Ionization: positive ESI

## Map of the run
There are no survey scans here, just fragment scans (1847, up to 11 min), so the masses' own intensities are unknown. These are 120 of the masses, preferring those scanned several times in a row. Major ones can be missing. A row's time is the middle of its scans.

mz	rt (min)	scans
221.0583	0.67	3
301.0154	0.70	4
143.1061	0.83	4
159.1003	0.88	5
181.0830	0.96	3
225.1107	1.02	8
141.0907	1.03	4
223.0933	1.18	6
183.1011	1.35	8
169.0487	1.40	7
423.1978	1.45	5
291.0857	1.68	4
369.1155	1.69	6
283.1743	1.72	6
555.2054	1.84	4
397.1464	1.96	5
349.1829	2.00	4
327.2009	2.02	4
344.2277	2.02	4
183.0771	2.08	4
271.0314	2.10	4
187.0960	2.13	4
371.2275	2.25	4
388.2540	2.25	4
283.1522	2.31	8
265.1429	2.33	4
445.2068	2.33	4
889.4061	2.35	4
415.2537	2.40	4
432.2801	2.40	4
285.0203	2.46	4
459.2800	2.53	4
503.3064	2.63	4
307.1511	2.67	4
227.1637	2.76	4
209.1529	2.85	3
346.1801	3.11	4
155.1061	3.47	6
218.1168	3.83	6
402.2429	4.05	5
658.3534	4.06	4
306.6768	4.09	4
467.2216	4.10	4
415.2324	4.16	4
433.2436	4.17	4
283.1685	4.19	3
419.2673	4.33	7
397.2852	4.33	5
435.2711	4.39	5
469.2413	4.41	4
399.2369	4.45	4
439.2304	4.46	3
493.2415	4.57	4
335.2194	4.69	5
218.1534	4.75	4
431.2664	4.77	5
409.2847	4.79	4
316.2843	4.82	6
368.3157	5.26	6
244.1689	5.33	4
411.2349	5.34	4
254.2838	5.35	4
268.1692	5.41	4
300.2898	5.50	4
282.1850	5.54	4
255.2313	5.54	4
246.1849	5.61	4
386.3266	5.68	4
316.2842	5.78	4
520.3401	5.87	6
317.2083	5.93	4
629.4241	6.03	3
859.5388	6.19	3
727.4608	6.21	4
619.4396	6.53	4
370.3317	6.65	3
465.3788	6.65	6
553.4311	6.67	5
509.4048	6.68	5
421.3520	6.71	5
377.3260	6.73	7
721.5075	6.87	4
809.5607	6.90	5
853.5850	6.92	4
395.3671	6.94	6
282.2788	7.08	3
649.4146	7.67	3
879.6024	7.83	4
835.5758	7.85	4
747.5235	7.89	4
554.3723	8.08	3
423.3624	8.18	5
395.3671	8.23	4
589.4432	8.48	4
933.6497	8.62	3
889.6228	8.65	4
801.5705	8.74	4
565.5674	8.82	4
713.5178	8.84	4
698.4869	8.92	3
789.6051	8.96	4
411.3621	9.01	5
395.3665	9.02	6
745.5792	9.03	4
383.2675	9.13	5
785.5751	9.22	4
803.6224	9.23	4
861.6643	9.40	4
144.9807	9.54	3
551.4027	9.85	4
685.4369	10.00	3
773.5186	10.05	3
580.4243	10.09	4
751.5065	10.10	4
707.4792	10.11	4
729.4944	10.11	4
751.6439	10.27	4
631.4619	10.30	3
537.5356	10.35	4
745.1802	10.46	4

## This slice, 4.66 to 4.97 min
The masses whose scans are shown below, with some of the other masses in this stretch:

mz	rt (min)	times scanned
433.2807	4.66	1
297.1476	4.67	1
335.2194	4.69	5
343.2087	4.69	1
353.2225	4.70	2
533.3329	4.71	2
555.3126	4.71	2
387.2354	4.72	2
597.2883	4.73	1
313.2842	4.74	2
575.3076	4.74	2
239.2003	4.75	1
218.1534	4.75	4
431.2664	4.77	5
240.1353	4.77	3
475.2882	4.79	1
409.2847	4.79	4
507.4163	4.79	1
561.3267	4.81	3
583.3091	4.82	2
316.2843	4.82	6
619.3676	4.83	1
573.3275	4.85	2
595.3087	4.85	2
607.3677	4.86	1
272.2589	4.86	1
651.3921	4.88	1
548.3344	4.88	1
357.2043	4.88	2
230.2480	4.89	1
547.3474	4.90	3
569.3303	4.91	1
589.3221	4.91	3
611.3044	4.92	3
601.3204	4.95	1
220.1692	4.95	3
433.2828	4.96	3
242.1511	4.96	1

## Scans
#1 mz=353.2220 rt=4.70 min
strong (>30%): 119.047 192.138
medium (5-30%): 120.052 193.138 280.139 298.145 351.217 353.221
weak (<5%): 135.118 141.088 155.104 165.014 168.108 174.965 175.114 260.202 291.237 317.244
Best ion formula, uncertain: C22H29N2O2+.

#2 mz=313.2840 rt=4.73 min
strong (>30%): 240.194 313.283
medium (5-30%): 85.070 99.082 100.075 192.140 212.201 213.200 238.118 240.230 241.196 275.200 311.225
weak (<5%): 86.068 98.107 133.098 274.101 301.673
Fragment formulas: 240.194 C14H26NO2+, 100.075 C5H10NO+. Best ion formula, uncertain: C18H37N2O2+.

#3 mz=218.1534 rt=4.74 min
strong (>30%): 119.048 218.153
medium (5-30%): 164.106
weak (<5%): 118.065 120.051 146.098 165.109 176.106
Ion formula C14H20NO+; adduct and structure open. Class: Benzene and substituted derivatives.

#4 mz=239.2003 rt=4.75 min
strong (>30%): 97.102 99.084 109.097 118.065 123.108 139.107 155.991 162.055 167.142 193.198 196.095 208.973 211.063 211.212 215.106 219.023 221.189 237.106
Mass differences fit H2O to 221.189. Fragments: 221.189 C15H25O+, 167.142 C11H19O+. Best ion formula, uncertain: C15H27O2+. Some main peaks are unassigned, so the spectrum may be mixed.

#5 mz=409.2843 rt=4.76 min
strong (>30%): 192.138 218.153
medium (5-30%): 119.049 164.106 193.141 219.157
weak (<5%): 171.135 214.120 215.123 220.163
Assigned ions: 218.153 C14H20NO+, 192.138 C12H18NO+, 119.049 C8H7O+. Best ion formula, uncertain: C26H37N2O2+.

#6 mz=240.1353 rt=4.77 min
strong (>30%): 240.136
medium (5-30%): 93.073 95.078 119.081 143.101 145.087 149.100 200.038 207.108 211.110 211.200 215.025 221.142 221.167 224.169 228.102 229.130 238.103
Ion formula C14H19NNaO+; adduct and structure open. This ion alone may not settle the call.

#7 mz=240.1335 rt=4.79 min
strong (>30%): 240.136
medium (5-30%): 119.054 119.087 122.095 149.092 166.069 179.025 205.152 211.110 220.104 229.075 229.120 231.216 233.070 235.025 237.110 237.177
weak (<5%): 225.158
By mass alone: 122.095 C8H12N+. Formula: undetermined. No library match.

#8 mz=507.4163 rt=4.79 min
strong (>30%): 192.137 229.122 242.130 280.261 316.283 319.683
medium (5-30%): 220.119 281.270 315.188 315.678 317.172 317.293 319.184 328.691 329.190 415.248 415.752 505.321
Tentative formulas, best first: C30H55N2O4+ 0.11. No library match.

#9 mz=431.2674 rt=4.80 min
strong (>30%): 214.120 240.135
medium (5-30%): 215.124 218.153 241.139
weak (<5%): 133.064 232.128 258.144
Best ion formula, uncertain: C26H36N2NaO2+.
Candidates for C26H36N2O2 [M+Na]+, with the chance of each:
CC(C)CCc1ccc(O)c(C=NCCN=Cc2cc(CCC(C)C)ccc2O)c1, p=0.12
CC(c1ccc(C=O)cc1)C1CC(C2CCC3CCC4(CCCC4)C3N2)C2(O)CN12, p=0.08
Cc1cc(CC(C)C)cc(C=NCCN=Cc2cc(CC(C)C)cc(C)c2O)c1O, p=0.05
CCc1cc(C=NCCN=Cc2cc(CC)cc(C(C)C)c2O)c(O)c(C(C)C)c1, p=0.03
none of these, p=0.72

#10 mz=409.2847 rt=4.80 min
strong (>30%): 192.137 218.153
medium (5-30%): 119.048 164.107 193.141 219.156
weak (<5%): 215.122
Best ion formula, uncertain: C26H37N2O2+.

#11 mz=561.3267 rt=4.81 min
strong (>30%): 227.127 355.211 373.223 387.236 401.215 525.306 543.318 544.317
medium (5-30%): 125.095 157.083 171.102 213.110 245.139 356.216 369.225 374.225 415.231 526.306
Mass differences fit 2 H2O to 525.306. Ion formula C28H49O11+; adduct and structure open. This scan alone may not settle the call.

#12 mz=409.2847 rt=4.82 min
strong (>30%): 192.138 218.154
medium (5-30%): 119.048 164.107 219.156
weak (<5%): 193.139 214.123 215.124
Best ion formula, uncertain: C26H37N2O2+.

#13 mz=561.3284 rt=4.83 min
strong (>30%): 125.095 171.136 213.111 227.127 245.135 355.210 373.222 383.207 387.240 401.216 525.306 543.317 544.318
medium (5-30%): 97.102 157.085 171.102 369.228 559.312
Mass differences fit H2O to 543.317, 2 H2O to 525.306. Best ion formula, uncertain: C28H49O11+.

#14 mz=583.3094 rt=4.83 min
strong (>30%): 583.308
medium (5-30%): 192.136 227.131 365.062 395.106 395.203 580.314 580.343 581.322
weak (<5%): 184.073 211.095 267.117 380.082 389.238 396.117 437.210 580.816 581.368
Best ion formula, uncertain: C28H48NaO11+. This ion alone may not settle the call.

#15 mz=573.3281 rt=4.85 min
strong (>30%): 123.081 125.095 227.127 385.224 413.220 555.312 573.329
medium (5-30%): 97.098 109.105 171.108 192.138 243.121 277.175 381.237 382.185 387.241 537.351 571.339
Mass differences fit HCl to 537.351. Formula: undetermined. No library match.

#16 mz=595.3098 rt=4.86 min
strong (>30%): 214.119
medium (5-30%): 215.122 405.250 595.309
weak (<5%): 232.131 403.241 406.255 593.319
Best ion formula, uncertain: C29H48NaO11+. This ion alone may not settle the call.

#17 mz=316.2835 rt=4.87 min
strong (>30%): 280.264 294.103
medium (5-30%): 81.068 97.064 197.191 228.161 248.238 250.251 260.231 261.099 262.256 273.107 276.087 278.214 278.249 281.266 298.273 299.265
Mass differences fit H2O to 298.273. Fragment formulas: 298.273 C18H36NO2+, 250.251 C17H32N+, 97.064 C6H9O+. Best ion formula, uncertain: C18H38NO3+.

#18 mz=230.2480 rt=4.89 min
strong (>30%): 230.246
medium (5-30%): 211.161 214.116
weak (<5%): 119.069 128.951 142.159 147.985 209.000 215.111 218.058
Likely formula C14H31NO ([M+H]+, ion C14H32NO+).

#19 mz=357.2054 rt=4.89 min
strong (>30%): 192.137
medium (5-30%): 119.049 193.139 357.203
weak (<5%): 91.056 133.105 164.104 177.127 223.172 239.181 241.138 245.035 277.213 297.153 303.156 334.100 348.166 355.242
Best ion formula, uncertain: C22H29O4+. This scan alone may not settle the call.

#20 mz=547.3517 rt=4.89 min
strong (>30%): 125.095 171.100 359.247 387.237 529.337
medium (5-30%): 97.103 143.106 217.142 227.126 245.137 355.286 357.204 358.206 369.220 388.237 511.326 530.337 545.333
By mass alone: 143.106 C8H15O2+. Formula: undetermined. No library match.

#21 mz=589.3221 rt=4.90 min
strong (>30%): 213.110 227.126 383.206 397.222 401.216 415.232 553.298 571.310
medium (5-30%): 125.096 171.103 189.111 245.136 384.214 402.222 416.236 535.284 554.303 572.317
Mass differences fit H2O to 571.310, 2 H2O to 553.298. Best ion formula, uncertain: C29H49O12+.

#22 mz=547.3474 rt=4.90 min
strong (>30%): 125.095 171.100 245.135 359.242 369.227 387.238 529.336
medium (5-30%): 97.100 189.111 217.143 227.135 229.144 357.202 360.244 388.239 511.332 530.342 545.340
Mass differences fit H2O to 529.336. Ion formula C28H51O10+; adduct and structure open. This scan alone may not settle the call.

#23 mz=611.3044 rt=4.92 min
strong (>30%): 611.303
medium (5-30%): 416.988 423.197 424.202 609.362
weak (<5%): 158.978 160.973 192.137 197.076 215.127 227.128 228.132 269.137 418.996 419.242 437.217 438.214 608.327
Best ion formula, uncertain: C29H48NaO12+. This scan alone may not settle the call.

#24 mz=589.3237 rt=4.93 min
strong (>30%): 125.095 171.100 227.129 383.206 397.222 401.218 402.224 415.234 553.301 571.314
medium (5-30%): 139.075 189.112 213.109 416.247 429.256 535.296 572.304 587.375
Mass differences fit H2O to 571.314, 2 H2O to 553.301. Best ion formula, uncertain: C29H49O12+. This scan alone may not settle the call.

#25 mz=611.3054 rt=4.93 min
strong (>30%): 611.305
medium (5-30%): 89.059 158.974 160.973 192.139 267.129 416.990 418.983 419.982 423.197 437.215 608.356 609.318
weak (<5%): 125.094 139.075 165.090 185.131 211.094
Best ion formula, uncertain: C29H48NaO12+. This scan alone may not settle the call.

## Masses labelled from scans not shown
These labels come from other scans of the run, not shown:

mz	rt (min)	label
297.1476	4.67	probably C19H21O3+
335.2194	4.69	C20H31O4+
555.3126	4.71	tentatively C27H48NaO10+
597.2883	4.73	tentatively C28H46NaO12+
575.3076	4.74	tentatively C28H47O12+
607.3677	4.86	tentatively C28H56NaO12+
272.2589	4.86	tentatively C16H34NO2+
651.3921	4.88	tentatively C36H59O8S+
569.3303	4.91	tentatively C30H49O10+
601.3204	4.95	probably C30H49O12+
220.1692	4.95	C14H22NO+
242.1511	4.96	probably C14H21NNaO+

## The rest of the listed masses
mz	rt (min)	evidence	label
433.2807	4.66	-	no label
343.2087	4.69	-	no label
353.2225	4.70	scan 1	tentatively C22H29N2O2+
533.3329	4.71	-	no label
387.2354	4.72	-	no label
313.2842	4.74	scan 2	tentatively C18H37N2O2+
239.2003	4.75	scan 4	tentatively C15H27O2+ (the spectrum may be mixed)
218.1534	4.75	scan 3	C14H20NO+
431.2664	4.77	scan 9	tentatively C26H36N2NaO2+
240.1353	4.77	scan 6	probably C14H19NNaO+
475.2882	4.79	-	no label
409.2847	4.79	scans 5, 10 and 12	tentatively C26H37N2O2+
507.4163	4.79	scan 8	no label
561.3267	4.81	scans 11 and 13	probably C28H49O11+
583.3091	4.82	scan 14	tentatively C28H48NaO11+
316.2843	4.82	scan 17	tentatively C18H38NO3+
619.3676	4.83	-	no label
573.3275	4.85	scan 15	no label
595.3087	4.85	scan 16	tentatively C29H48NaO11+
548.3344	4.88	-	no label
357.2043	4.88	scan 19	tentatively C22H29O4+
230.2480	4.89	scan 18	probably C14H31NO [M+H]+
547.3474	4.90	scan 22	probably C28H51O10+
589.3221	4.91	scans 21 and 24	tentatively C29H49O12+
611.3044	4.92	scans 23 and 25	tentatively C29H48NaO12+
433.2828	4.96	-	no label